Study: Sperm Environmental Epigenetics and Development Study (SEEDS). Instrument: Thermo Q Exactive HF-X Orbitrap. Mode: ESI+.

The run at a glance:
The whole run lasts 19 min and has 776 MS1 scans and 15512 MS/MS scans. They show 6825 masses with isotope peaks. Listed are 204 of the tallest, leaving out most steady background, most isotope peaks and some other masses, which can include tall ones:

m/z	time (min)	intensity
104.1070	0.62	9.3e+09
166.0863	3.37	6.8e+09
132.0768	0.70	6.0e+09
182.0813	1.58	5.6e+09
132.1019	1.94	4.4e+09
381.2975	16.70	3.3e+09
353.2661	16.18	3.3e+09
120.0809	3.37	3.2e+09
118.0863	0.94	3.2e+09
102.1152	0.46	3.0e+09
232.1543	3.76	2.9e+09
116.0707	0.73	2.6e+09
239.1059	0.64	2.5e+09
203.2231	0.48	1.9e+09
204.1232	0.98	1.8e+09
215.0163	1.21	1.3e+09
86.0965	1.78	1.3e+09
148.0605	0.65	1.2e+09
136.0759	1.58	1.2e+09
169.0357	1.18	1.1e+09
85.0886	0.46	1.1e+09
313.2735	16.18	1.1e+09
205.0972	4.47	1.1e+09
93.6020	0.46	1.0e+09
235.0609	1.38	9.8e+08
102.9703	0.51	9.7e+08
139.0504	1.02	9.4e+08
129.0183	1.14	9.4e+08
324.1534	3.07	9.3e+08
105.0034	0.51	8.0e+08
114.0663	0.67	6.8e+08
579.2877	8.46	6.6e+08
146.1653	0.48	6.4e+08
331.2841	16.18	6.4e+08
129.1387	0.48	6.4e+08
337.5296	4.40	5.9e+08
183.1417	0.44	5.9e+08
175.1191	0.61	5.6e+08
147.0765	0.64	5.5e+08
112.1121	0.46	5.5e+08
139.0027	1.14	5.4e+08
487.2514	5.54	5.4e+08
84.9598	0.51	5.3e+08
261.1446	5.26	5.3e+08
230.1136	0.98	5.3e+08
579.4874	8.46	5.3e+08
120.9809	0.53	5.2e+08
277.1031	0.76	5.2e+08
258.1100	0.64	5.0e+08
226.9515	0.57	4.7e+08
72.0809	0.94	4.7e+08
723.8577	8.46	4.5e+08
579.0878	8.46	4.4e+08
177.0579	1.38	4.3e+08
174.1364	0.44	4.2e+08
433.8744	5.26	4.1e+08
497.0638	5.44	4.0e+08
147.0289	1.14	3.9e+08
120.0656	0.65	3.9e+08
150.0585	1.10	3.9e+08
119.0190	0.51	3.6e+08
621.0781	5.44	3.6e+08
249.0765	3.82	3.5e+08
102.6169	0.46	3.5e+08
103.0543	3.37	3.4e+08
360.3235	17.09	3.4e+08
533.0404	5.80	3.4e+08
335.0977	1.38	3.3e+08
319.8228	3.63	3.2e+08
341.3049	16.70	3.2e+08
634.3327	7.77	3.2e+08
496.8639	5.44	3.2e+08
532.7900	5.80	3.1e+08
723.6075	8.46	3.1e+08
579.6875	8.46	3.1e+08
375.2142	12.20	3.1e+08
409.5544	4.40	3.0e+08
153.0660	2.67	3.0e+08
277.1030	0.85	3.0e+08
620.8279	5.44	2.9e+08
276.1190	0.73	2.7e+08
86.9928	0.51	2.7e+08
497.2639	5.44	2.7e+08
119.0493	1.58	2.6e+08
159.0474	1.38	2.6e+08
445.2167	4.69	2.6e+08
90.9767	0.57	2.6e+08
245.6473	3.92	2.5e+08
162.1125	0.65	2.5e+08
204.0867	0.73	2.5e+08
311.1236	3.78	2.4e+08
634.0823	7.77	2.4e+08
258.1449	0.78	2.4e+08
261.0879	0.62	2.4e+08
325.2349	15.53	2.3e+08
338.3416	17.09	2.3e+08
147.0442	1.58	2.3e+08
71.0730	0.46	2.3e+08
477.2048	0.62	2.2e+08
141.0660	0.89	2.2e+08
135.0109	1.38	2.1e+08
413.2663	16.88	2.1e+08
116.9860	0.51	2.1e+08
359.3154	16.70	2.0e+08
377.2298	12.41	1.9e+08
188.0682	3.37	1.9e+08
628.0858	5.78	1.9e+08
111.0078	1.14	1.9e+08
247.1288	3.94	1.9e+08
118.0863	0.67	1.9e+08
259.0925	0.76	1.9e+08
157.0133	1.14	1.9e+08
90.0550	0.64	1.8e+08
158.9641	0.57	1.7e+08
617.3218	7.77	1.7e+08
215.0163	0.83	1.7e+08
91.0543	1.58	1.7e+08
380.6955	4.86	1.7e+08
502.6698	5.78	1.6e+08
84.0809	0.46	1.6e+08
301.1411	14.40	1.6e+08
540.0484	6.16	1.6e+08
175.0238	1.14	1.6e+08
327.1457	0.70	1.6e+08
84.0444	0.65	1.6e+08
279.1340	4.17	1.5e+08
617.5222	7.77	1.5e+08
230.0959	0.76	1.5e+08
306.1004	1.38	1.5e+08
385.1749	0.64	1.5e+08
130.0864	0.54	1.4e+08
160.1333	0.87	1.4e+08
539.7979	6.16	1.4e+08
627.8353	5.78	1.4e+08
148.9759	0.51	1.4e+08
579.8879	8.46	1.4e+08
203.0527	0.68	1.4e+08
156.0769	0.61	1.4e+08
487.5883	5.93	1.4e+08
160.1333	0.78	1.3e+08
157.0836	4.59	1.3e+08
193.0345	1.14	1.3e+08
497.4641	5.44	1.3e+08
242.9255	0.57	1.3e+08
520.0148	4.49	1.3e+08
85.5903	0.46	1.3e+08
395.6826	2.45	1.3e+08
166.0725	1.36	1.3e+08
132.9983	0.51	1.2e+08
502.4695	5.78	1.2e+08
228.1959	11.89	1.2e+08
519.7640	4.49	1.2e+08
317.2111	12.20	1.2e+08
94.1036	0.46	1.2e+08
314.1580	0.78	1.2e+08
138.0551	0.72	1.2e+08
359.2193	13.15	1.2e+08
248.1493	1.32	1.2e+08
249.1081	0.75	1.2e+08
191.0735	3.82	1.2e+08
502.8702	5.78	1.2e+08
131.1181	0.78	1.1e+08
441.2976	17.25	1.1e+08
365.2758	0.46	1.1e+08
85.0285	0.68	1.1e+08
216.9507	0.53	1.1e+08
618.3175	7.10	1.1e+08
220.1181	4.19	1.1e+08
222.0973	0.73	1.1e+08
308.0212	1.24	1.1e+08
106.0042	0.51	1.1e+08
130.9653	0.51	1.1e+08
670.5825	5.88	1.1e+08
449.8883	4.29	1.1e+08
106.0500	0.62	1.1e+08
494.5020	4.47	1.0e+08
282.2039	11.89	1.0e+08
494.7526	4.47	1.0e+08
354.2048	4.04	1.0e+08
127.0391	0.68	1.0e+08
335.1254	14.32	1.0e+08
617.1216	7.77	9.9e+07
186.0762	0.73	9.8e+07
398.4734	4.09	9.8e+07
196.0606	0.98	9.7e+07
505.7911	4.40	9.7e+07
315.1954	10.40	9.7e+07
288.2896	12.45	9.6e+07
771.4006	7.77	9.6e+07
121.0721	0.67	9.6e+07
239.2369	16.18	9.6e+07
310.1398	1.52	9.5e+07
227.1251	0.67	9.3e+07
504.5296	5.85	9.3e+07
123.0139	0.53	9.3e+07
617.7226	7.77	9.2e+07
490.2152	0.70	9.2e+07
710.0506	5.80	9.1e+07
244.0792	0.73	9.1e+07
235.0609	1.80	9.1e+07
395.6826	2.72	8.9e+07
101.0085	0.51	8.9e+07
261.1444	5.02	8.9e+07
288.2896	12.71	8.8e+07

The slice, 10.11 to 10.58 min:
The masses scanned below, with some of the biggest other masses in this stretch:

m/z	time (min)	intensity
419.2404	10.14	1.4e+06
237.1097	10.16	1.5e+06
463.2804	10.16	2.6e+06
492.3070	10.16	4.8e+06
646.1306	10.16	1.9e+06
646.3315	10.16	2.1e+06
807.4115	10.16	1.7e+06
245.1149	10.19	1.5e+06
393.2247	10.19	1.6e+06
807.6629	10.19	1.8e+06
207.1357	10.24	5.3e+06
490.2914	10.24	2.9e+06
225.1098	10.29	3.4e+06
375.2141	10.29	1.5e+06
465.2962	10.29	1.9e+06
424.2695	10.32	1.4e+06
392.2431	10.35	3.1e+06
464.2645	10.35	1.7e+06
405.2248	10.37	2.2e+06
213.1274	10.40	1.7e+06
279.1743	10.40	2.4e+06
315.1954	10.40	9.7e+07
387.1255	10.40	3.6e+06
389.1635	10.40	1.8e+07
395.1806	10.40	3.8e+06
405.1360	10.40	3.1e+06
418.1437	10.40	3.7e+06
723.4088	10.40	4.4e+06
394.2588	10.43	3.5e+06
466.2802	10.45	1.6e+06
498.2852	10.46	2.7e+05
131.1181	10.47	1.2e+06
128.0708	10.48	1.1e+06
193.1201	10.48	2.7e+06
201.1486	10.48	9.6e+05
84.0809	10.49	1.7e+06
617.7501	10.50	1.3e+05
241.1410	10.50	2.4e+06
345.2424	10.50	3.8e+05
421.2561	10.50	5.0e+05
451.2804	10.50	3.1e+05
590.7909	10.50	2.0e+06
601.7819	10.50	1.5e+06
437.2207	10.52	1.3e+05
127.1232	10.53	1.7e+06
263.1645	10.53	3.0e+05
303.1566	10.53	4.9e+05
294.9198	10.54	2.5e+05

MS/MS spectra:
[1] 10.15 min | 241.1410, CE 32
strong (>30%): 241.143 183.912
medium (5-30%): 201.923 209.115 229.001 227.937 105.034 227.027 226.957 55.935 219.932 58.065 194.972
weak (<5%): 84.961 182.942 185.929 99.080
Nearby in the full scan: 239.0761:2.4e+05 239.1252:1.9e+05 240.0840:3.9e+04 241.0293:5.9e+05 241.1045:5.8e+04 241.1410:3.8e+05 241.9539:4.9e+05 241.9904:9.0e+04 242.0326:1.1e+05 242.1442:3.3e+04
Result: Likely inorganic or metal-containing ion. A better scan would help confirm this. Confidence 0.78. The spectrum may be mixed.

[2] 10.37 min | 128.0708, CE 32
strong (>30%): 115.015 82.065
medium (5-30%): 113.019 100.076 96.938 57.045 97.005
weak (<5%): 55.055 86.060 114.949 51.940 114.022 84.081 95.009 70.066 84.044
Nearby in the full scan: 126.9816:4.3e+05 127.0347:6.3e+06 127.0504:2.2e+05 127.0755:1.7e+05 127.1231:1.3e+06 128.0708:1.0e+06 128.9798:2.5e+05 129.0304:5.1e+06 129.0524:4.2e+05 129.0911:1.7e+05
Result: The ion is C6H10NO2+. Some main peaks are unassigned, so the spectrum may be mixed.

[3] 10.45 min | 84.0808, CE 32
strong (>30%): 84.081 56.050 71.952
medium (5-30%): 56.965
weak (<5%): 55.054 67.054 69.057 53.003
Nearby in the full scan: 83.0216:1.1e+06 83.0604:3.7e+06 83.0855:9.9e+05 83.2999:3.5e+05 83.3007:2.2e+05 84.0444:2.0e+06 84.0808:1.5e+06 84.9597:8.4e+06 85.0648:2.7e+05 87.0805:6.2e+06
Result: The ion is C5H10N+. A better scan would help confirm this. The spectrum may be mixed.

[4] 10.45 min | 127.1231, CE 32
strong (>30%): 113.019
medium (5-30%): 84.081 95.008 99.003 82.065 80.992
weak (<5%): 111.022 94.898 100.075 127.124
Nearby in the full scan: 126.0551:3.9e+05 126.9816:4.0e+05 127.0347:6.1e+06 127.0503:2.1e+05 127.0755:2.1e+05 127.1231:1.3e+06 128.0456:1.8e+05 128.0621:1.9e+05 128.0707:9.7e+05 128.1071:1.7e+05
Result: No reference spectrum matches. Formula: undetermined. By mass alone: 84.081 C5H10N+, 82.065 C5H8N+. Commonly read as 84.081 (lysine or pipecolate immonium), though other structures fit. The spectrum may be mixed.

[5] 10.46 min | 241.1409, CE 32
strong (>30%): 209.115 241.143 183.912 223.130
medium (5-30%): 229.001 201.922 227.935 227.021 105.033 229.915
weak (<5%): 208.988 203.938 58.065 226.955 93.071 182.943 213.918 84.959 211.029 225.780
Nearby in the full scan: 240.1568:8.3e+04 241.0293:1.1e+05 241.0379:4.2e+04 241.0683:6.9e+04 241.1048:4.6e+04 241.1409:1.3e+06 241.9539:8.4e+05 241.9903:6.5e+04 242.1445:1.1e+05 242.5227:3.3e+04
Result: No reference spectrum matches. Formula: undetermined. Mass differences fit H2O to 223.130, CH4O to 209.115.

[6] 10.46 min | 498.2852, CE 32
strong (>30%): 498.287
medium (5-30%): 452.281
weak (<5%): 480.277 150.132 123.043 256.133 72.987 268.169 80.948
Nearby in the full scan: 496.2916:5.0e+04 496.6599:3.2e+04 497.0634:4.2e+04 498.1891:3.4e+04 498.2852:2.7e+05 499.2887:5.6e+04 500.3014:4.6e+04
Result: Best ion formula, uncertain: C29H40NO6+.

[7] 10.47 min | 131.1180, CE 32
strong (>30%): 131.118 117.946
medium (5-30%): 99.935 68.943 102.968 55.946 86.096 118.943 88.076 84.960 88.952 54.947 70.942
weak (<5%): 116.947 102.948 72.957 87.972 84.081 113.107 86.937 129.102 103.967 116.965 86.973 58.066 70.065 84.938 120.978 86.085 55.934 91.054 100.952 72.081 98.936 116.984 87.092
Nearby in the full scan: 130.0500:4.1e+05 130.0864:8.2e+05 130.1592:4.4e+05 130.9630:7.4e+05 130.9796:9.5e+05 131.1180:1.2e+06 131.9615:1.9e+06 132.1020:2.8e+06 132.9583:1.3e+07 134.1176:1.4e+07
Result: Likely inorganic or metal-containing ion. Confidence 0.80. The spectrum may be mixed.

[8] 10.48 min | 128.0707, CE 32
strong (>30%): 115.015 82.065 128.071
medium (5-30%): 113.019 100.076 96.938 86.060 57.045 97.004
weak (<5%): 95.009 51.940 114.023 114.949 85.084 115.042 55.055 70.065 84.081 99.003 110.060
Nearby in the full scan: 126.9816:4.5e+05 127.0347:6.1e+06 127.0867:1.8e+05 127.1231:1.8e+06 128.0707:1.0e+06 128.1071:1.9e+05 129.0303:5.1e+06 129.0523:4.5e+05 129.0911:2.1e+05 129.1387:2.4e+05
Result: The ion is C6H10NO2+. A better scan would help confirm this. Some main peaks are unassigned, so the spectrum may be mixed.

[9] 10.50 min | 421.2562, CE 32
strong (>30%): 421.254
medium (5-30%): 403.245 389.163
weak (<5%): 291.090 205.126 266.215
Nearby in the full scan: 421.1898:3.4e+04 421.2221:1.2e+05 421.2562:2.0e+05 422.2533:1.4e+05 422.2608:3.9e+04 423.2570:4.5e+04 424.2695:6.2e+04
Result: Best ion formula, uncertain: C22H38NaO6+. Confidence 0.81.
Fragment ions:
- m/z 403.245 C22H36NaO5+ loss of H2O
- m/z 421.254 C22H38NaO6+ (precursor)

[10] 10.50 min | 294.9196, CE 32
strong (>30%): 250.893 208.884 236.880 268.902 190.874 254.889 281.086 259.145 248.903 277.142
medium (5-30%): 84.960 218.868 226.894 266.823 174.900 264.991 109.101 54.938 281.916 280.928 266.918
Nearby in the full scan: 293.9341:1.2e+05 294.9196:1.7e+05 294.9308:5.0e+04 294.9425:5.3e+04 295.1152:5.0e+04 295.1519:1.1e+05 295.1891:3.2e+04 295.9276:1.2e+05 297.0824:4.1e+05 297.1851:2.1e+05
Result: Likely inorganic or metal-containing ion. Confidence 0.80. The spectrum may be mixed.

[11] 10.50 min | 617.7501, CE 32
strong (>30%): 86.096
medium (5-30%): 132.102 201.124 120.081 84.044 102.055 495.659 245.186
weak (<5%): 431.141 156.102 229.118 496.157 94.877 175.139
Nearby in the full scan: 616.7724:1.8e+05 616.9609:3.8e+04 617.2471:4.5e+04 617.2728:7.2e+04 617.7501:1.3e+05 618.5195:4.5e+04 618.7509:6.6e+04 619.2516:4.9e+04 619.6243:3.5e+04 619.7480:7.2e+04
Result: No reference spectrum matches. Formula: undetermined. By mass alone: 132.102 C6H14NO2+, 120.081 C8H10N+, 102.055 C4H8NO2+, 86.096 C5H12N+, 84.044 C4H6NO+. Commonly read as 86.096 (leucine or isoleucine immonium), though other structures fit.

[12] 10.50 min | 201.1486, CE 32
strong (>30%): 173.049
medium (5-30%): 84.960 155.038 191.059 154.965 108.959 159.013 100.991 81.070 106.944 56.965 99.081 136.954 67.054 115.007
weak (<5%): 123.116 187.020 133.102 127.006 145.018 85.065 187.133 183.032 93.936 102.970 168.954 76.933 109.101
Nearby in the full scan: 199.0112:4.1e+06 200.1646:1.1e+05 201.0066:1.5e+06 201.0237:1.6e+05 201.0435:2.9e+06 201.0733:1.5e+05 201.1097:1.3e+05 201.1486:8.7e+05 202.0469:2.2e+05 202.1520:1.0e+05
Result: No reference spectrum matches. Formula: undetermined. By mass alone: 99.081 C6H11O+, 81.070 C6H9+, 67.054 C5H7+. The spectrum may be mixed.

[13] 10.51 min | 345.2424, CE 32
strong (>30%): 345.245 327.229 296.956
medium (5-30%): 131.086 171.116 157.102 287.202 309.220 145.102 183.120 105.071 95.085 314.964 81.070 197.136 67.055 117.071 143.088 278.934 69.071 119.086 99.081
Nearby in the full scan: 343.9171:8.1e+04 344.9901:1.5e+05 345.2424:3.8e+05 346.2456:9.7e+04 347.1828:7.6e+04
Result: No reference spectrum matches. Formula: undetermined. By mass alone: 157.102 C12H13+, 99.081 C6H11O+, 81.070 C6H9+.

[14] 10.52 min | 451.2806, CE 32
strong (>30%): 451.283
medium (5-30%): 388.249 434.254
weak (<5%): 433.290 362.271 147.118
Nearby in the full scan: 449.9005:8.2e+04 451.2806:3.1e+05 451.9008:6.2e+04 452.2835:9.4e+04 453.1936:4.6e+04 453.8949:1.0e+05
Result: Best ion formula, uncertain: C24H39N2O6+. Confidence 0.88.
Fragment ions:
- m/z 388.249 C23H34NO4+ loss of CH5NO2
- m/z 434.254 C24H36NO6+ loss of NH3
- m/z 451.283 C24H39N2O6+ (precursor)

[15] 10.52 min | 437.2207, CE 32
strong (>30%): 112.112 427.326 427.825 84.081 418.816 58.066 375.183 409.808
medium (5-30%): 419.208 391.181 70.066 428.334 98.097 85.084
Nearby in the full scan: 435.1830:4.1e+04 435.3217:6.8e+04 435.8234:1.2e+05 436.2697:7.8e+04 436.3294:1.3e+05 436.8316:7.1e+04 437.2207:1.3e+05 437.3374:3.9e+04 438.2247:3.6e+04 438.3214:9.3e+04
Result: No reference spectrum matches. Formula: undetermined. By mass alone: 112.112 C7H14N+, 98.097 C6H12N+, 84.081 C5H10N+, 58.066 C3H8N+. Commonly read as 84.081 (lysine or pipecolate immonium), though other structures fit.

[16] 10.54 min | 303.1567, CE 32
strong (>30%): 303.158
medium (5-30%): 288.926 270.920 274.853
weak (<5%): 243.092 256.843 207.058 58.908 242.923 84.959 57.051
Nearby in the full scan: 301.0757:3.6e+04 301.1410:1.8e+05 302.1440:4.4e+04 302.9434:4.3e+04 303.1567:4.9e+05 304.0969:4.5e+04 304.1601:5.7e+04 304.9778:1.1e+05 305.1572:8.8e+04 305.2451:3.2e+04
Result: The ion is C16H24NaO4+. Another ion of the same compound would help confirm this.

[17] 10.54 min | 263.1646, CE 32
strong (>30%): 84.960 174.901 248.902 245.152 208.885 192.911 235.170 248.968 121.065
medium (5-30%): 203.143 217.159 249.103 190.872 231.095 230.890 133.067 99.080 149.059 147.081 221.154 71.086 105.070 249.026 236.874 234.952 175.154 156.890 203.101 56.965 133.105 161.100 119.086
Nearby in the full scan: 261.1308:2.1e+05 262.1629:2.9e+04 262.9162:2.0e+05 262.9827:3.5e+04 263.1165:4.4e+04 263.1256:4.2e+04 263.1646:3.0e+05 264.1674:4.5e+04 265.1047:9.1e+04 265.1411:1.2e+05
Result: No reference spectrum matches. Formula: undetermined. Mass differences fit CO to 235.170. By mass alone: 121.065 C8H9O+, 119.086 C9H11+, 105.070 C8H9+, 99.080 C6H11O+, 71.086 C5H11+. The spectrum may be mixed.

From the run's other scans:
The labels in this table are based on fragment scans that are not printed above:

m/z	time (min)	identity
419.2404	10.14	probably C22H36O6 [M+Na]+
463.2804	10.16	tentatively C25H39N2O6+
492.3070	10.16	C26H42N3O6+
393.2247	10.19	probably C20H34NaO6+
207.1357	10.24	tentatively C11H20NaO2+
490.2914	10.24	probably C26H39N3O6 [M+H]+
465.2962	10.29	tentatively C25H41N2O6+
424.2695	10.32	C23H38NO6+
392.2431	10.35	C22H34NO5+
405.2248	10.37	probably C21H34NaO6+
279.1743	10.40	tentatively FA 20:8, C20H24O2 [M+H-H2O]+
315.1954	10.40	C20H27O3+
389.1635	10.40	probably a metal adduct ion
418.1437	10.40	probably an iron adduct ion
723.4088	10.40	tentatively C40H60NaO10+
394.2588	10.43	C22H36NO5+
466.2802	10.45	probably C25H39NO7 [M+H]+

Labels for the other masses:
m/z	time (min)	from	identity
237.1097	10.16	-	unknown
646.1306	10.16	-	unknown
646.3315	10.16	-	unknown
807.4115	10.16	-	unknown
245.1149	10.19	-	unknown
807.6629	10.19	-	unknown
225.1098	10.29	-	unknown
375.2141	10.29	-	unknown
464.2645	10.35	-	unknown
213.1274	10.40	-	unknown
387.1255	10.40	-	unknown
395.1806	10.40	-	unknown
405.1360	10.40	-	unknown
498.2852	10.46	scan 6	tentatively C29H40NO6+
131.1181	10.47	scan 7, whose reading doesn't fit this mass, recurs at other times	unknown (perhaps background, or a peak's tail)
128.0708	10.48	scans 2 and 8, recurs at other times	probably C6H10NO2+ (the spectrum may be mixed) (perhaps background, or a peak's tail)
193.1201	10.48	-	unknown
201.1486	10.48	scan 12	unknown
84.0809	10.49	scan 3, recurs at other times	probably C5H10N+ (the spectrum may be mixed) (perhaps background, or a peak's tail)
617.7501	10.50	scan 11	unknown
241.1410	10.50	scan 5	unknown
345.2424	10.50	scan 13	unknown
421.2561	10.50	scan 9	tentatively C22H38NaO6+
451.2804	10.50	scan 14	tentatively C24H39N2O6+
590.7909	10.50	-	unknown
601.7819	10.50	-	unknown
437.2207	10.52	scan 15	unknown
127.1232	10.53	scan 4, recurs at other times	unknown (perhaps background, or a peak's tail)
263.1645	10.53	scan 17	unknown
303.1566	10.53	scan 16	probably C16H24NaO4+
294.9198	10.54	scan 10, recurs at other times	probably an inorganic or metal-containing ion (perhaps background, or a peak's tail)